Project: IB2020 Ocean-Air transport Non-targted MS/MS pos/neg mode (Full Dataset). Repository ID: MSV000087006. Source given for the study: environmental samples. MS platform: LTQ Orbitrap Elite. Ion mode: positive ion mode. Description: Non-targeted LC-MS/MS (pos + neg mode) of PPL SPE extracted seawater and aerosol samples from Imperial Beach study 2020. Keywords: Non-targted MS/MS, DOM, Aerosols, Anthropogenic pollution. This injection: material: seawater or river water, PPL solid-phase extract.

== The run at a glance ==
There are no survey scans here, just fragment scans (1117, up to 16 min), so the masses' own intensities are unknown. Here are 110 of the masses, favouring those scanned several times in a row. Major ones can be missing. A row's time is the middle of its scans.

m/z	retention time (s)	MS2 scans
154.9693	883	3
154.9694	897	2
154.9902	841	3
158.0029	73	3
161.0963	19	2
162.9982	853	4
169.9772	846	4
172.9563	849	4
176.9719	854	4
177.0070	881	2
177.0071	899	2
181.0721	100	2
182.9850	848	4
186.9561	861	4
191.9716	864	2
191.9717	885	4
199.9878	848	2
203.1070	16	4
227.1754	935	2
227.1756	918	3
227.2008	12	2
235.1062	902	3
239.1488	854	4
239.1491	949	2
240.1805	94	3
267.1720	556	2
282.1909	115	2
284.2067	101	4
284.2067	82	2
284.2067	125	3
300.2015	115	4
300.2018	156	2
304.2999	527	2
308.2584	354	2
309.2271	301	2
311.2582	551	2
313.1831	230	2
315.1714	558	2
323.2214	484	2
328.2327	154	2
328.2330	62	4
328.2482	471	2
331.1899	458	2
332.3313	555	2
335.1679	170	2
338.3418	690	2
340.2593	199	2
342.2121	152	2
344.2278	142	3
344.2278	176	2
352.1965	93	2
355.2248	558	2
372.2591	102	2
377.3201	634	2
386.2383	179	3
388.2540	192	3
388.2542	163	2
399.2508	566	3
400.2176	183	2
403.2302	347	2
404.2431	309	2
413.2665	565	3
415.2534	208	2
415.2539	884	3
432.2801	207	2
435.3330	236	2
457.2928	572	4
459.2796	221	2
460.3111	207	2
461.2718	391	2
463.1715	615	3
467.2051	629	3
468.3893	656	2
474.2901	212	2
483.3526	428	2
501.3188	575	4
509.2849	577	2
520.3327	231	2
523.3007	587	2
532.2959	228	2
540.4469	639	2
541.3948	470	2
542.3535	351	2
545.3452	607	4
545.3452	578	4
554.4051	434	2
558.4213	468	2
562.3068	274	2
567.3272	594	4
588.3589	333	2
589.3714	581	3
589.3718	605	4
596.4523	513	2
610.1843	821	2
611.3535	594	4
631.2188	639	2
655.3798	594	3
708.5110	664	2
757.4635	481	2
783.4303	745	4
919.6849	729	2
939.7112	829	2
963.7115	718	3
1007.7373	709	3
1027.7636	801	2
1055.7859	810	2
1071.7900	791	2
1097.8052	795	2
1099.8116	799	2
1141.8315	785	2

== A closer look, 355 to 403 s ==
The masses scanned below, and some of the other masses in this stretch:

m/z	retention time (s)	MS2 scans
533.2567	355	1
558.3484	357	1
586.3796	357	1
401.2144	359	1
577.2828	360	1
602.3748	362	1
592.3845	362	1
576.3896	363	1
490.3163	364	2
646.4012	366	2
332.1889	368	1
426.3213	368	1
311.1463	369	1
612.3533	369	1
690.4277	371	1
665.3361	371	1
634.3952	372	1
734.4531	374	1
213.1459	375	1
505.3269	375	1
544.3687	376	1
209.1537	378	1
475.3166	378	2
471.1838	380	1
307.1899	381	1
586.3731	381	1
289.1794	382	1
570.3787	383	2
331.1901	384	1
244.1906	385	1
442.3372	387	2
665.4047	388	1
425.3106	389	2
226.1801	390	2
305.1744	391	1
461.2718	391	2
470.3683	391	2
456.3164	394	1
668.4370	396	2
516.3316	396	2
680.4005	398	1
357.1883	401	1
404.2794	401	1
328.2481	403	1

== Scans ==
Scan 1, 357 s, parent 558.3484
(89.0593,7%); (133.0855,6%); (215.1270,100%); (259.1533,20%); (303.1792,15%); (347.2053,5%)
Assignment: Likely formula C25H48O12 ([M+NH4]+, ion C25H52NO12+). Confidence 0.99.
Possible structures for C25H48O12 [M+NH4]+ (probability): O=C(O)CCCCCCCC(=O)OCCOCCOCCOCCOCCOCCOCCOCCO (in silico) (13%); O=C(CCCCCCCC(=O)OCCOCCOCCOCCO)OCCOCCOCCOCCO (in silico) (9%); not listed (78%)
Peak assignments: 89.0593 = C4H9O2+; 133.0855 = C6H13O3+; 215.1270 = C11H19O4+; 259.1533 = C13H23O5+; 303.1792 = C15H27O6+

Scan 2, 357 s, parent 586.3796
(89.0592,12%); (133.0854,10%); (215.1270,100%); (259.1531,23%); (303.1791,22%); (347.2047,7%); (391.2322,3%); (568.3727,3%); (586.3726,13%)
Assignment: Likely formula C27H52O12 ([M+NH4]+, ion C27H56NO12+). Confidence 0.95.
Peak assignments: 89.0592 = C4H9O2+; 133.0854 = C6H13O3+; 215.1270 = C11H19O4+; 259.1531 = C13H23O5+; 303.1791 = C15H27O6+; 586.3726 = C27H56NO12+ precursor

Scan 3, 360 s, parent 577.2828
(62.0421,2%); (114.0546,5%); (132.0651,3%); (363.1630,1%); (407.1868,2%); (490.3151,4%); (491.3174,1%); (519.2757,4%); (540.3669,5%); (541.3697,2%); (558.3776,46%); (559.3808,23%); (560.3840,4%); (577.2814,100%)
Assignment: Ion formula C25H46NaO13+; adduct and structure open. This ion alone may not settle the call.

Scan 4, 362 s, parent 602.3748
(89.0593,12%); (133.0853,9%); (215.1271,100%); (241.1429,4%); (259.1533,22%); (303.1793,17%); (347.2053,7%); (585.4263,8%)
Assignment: Likely formula C27H52O13 ([M+NH4]+, ion C27H56NO13+). Confidence 0.96.
Possible structures for C27H52O13 [M+NH4]+ (probability): O=C(O)CCCCCCCC(=O)OCCOCCOCCOCCOCCOCCOCCOCCOCCO (in silico) (15%); O=C(CCCCCCCC(=O)OCCOCCOCCOCCOCCO)OCCOCCOCCOCCO (in silico) (7%); not listed (78%)
Peak assignments: 89.0593 = C4H9O2+; 133.0853 = C6H13O3+; 215.1271 = C11H19O4+; 259.1533 = C13H23O5+; 303.1793 = C15H27O6+

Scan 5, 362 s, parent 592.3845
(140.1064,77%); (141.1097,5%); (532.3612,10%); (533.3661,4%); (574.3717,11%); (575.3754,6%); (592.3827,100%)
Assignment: Ion formula C33H54NO8+; adduct and structure open. Confidence 0.91.
Peak assignments: 140.1064 = C8H14NO+; 532.3612 = C31H50NO6+ (C2H4O2 lost); 574.3717 = C33H52NO7+ (H2O lost); 592.3827 = C33H54NO8+ precursor

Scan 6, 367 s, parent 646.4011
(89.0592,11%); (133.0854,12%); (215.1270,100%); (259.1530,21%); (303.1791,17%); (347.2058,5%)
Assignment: Likely formula C29H56O14 ([M+NH4]+, ion C29H60NO14+). Confidence 0.98.
Possible structures for C29H56O14 [M+NH4]+ (probability): O=C(O)CCCCCCCC(=O)OCCOCCOCCOCCOCCOCCOCCOCCOCCOCCO (in silico) (16%); not listed (84%)
Peak assignments: 89.0592 = C4H9O2+; 133.0854 = C6H13O3+; 215.1270 = C11H19O4+; 259.1530 = C13H23O5+; 303.1791 = C15H27O6+; 347.2058 = C17H31O7+

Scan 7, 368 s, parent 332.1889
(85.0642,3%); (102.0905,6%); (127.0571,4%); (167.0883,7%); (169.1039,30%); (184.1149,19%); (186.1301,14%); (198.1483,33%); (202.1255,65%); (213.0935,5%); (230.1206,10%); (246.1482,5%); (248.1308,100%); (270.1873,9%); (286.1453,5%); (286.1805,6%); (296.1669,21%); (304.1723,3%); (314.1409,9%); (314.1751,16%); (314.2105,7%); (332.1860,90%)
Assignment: Likely formula C16H29NO4S ([M+H]+, ion C16H30NO4S+). Confidence 0.91.
Peak assignments: 102.0905 = C5H12NO+; 127.0571 = C7H11S+; 167.0883 = C10H15S+; 169.1039 = C10H17S+; 184.1149 = C10H18NS+; 186.1301 = C10H20NS+; 198.1483 = C11H20NO2+; 202.1255 = C10H20NOS+; 213.0935 = C11H17O2S+; 230.1206 = C11H20NO2S+; 246.1482 = C15H20NO2+; 248.1308 = C11H22NO3S+ (C5H8O lost); 270.1873 = C15H28NOS+ (CH2O3 lost); 286.1453 = C14H24NO3S+ (C2H6O lost); 296.1669 = C16H26NO2S+ (2 H2O lost); 332.1860 = C16H30NO4S+ precursor

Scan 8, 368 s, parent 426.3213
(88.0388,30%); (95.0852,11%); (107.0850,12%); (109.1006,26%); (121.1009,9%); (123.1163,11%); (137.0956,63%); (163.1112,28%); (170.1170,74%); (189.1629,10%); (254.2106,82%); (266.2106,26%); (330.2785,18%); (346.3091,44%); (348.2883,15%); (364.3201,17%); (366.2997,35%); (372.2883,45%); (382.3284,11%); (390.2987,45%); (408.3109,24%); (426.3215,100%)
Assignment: Ion formula C24H44NO5+; adduct and structure open. Confidence 0.99.
Peak assignments: 88.0388 = C3H6NO2+; 95.0852 = C7H11+; 107.0850 = C8H11+; 109.1006 = C8H13+; 121.1009 = C9H13+; 123.1163 = C9H15+; 137.0956 = C9H13O+; 163.1112 = C11H15O+; 170.1170 = C9H16NO2+; 189.1629 = C14H21+; 254.2106 = C15H28NO2+; 266.2106 = C16H28NO2+; 330.2785 = C22H36NO+; 346.3091 = C23H40NO+ (CH4O4 lost); 348.2883 = C22H38NO2+ (C2H6O3 lost); 364.3201 = C23H42NO2+ (CH2O3 lost); 366.2997 = C22H40NO3+ (C2H4O2 lost); 372.2883 = C24H38NO2+ (3 H2O lost); 390.2987 = C24H40NO3+ (2 H2O lost); 426.3215 = C24H44NO5+ precursor

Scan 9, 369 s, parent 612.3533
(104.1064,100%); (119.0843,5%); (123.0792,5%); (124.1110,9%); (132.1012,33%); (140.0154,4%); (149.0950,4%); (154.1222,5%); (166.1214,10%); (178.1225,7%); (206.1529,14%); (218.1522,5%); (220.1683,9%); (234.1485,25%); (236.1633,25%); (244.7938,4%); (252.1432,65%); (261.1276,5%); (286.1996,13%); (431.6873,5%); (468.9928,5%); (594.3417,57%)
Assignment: Precursor loses H2O to 594.3417. Low-mass fragments fit 154.1222 C9H16NO+, 132.1012 C6H14NO2+, 104.1064 C5H14NO+. No confident formula. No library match.

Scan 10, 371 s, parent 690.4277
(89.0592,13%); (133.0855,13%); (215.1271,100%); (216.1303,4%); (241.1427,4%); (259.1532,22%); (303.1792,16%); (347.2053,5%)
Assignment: Likely formula C31H60O15 ([M+NH4]+, ion C31H64NO15+). Confidence 0.99.
Possible structures for C31H60O15 [M+NH4]+ (probability): O=C(O)CCCCCCCC(=O)OCCOCCOCCOCCOCCOCCOCCOCCOCCOCCOCCO (in silico) (20%); not listed (80%)
Peak assignments: 89.0592 = C4H9O2+; 133.0855 = C6H13O3+; 215.1271 = C11H19O4+; 241.1427 = C13H21O4+; 259.1532 = C13H23O5+; 303.1792 = C15H27O6+; 347.2053 = C17H31O7+

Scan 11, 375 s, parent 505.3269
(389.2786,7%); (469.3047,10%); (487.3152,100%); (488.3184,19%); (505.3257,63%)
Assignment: Ion formula C28H45N2O6+; adduct and structure open. Confidence 0.95.
Peak assignments: 389.2786 = C23H37N2O3+; 469.3047 = C28H41N2O4+ (2 H2O lost); 487.3152 = C28H43N2O5+ (H2O lost); 505.3257 = C28H45N2O6+ precursor

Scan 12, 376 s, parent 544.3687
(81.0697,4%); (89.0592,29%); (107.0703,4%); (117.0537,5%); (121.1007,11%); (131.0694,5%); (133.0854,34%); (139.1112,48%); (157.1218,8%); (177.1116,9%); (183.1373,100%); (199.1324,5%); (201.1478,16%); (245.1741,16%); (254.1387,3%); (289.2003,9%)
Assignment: Likely formula C25H50O11 ([M+NH4]+, ion C25H54NO11+). Confidence 0.98.
Peak assignments: 89.0592 = C4H9O2+; 107.0703 = C4H11O3+; 117.0537 = C5H9O3+; 121.1007 = C9H13+; 131.0694 = C6H11O3+; 133.0854 = C6H13O3+; 139.1112 = C9H15O+; 157.1218 = C9H17O2+; 177.1116 = C8H17O4+; 183.1373 = C11H19O2+; 199.1324 = C11H19O3+; 201.1478 = C11H21O3+; 245.1741 = C13H25O4+; 289.2003 = C15H29O5+

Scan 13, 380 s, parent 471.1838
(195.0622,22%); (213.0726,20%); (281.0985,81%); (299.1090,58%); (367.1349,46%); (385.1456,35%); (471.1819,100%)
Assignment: [M+Na]+ of C20H32O11, probably CC(O)CC(=O)OC(C)CC(=O)OC(C)CC(=O)OC(C)CC(=O)OC(C)CC(=O)O. Confidence 0.78. Class: Carboxylic acids and derivatives.
Possible structures for C20H32O11 [M+Na]+ (probability): CC(O)CC(=O)OC(C)CC(=O)OC(C)CC(=O)OC(C)CC(=O)OC(C)CC(=O)O (78%); not listed (22%)
Peak assignments: 195.0622 = C8H12NaO4+; 213.0726 = C8H14NaO5+; 281.0985 = C12H18NaO6+; 299.1090 = C12H20NaO7+; 367.1349 = C16H24NaO8+; 385.1456 = C16H26NaO9+ (C4H6O2 lost); 471.1819 = C20H32NaO11+ precursor

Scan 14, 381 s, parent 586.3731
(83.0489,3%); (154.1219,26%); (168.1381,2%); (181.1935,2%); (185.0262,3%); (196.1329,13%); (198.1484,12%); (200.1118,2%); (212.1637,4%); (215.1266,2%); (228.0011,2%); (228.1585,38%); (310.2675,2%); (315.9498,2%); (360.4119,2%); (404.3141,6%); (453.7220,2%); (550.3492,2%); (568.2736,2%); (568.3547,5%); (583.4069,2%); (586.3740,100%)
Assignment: Formula candidates: C34H52NO7+ 0.53. Assuming C34H52NO7+: assigned product ions: 550.3492 C34H48NO5+, 404.3141 C25H42NO3+, 228.1585 C12H22NO3+, 215.1266 C11H19O4+, 212.1637 C12H22NO2+, 198.1484 C11H20NO2+, 196.1329 C11H18NO2+, 181.1935 C13H25+, 168.1381 C10H18NO+, 154.1219 C9H16NO+, 83.0489 C5H7O+. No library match.

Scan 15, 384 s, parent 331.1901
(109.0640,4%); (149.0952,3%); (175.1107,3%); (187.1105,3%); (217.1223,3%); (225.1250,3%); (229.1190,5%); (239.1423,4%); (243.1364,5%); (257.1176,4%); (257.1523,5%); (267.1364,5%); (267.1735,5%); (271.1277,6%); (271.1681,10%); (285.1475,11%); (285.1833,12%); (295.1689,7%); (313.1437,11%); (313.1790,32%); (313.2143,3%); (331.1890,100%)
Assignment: Ion formula probably C20H27O4+. Confidence 0.79.
Peak assignments: 109.0640 = C7H9O+; 149.0952 = C10H13O+; 175.1107 = C12H15O+; 187.1105 = C13H15O+; 217.1223 = C14H17O2+; 239.1423 = C17H19O+ (C3H8O3 lost); 243.1364 = C16H19O2+ (C4H8O2 lost); 257.1523 = C17H21O2+ (C3H6O2 lost); 267.1364 = C18H19O2+; 267.1735 = C19H23O+ (CH2O2 + H2O lost); 271.1681 = C18H23O2+ (C2H4O2 lost); 285.1475 = C18H21O3+ (C2H6O lost); 285.1833 = C19H25O2+ (CH2O2 lost); 295.1689 = C20H23O2+ (2 H2O lost); 313.1790 = C20H25O3+ (H2O lost); 331.1890 = C20H27O4+ precursor

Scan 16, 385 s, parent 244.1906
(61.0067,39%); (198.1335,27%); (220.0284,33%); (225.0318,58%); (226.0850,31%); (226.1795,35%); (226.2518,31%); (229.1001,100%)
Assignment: Ion formula C13H26NO3+; adduct and structure open. A better scan would help confirm this.

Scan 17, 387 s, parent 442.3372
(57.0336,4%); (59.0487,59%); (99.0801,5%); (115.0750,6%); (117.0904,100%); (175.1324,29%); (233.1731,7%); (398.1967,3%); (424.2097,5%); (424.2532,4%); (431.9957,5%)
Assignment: [M+NH4]+ of C21H44O8, probably PPG (7), CC(O)COC(C)COC(C)COC(C)COC(C)COC(C)COC(C)CO. Confidence 0.84. Class: Organooxygen compounds.
Possible structures for C21H44O8 [M+NH4]+ (probability): PPG (7), CC(O)COC(C)COC(C)COC(C)COC(C)COC(C)COC(C)CO (84%); CC(O)COCC(C)OCC(C)OCC(C)OCC(C)OCC(C)OCC(C)O (3%); not listed (13%)
Peak assignments: 57.0336 = C3H5O+; 59.0487 = C3H7O+; 99.0801 = C6H11O+; 115.0750 = C6H11O2+; 117.0904 = C6H13O2+; 175.1324 = C9H19O3+; 233.1731 = C12H25O4+

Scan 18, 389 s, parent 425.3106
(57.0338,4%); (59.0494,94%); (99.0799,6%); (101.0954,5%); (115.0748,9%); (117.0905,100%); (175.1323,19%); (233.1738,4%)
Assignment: Comes out with scan 17, and the two masses fit one molecule, C21H44O8, as [M+NH4]+ there and [M+H]+ here. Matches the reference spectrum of PPG (7). Formula C21H44O8, ion [M+H]+, structure C(C)(COC(C)COC(C)COC(C)COC(C)COC(C)CO)OCC(C)O.
Peak assignments: 57.0338 = C3H5O+; 59.0494 = C3H7O+; 99.0799 = C6H11O+; 101.0954 = C6H13O+; 117.0905 = C6H13O2+; 175.1323 = C9H19O3+; 233.1738 = C12H25O4+

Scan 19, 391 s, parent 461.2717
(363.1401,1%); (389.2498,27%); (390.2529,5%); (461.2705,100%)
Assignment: Likely formula C21H42O9 ([M+Na]+, ion C21H42NaO9+). A better scan would help confirm this. Confidence 0.92.
Possible structures for C21H42O9 [M+Na]+ (probability): CCCCCCOCCOCCOCCOCCOCCOCCOCCC(=O)O (42%); CC(O)COC(C)COC(C)COC(C)COC(C)COC(C)COCCC(=O)O (6%); not listed (52%)
Peak assignments: 389.2498 = C18H38NaO7+ (C3H4O2 lost); 461.2705 = C21H42NaO9+ precursor

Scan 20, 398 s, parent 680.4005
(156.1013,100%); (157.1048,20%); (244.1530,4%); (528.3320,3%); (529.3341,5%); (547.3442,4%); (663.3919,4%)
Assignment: Ion formula probably C36H58NO11+. Confidence 0.61.
Peak assignments: 156.1013 = C8H14NO2+; 244.1530 = C12H22NO4+; 529.3341 = C28H49O9+; 547.3442 = C28H51O10+

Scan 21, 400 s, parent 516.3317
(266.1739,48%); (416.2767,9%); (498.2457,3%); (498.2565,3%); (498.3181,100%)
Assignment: Precursor loses H2O to 498.3181. Formula candidates: C30H46NO6+ 0.96. Assuming C30H46NO6+: fragment formulas: 498.3181 C30H44NO5+, 416.2767 C25H38NO4+, 266.1739 C15H24NO3+. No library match.

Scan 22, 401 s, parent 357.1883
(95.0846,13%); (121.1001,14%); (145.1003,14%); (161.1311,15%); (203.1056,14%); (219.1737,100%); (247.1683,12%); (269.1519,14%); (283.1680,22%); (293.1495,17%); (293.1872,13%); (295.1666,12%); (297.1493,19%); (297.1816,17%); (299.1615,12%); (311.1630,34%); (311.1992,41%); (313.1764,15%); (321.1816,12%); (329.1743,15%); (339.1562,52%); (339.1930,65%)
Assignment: Probably not a sample metabolite as such: calcium adduct ion, CaC16H33N2O2S+. Confidence 0.50.

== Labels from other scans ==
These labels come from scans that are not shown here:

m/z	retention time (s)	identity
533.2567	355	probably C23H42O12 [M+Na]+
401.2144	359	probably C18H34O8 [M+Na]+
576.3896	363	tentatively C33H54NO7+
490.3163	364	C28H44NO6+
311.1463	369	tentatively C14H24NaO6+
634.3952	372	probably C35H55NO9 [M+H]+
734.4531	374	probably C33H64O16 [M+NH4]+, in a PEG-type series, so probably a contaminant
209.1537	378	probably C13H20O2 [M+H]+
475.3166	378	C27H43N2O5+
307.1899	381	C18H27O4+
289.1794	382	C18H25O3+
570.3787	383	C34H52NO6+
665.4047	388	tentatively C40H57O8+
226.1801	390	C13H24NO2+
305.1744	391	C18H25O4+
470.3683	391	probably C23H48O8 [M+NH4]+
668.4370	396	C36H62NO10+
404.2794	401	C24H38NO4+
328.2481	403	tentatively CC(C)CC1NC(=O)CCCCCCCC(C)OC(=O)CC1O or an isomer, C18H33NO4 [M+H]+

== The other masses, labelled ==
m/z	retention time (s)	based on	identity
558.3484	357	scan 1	probably C25H48O12 [M+NH4]+, in a PEG-type series, so probably a contaminant
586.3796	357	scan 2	probably C27H52O12 [M+NH4]+, in a PEG-type series, so probably a contaminant
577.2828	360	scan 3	probably C25H46NaO13+
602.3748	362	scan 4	probably C27H52O13 [M+NH4]+, in a PEG-type series, so probably a contaminant
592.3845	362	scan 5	C33H54NO8+
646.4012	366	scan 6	probably C29H56O14 [M+NH4]+, in a PEG-type series, so probably a contaminant
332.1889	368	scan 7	probably C16H29NO4S [M+H]+
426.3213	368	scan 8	C24H44NO5+
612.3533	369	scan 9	not assigned
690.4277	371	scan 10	probably C31H60O15 [M+NH4]+, in a PEG-type series, so probably a contaminant
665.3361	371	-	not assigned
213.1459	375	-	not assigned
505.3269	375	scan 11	C28H45N2O6+
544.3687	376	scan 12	probably C25H50O11 [M+NH4]+
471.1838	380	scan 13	likely CC(O)CC(=O)OC(C)CC(=O)OC(C)CC(=O)OC(C)CC(=O)OC(C)CC(=O)O, C20H32O11 [M+Na]+
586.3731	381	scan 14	not assigned
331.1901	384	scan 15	tentatively C20H27O4+
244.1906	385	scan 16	probably C13H26NO3+
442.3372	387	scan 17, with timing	probably [M+NH4]+ of the molecule that gives 425.3106 (putatively PPG (7)), usually a lab contaminant
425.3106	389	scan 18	putatively PPG (7), C21H44O8 [M+H]+, usually a lab contaminant
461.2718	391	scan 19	probably C21H42O9 [M+Na]+
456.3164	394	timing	probably [M+NH4]+ of the molecule that gives 461.2718 (C21H42O9)
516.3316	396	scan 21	not assigned
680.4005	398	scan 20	tentatively C36H58NO11+
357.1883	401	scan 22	probably a calcium adduct ion

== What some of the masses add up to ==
- At 389 s, 2 masses probably come from one molecule, putatively PPG (7) (C21H44O8), usually a lab contaminant: 425.3106 [M+H]+ and 442.3372 [M+NH4]+.
- At 391 s, 2 masses probably come from one molecule, C21H42O9: 461.2718 [M+Na]+ and 456.3164 [M+NH4]+.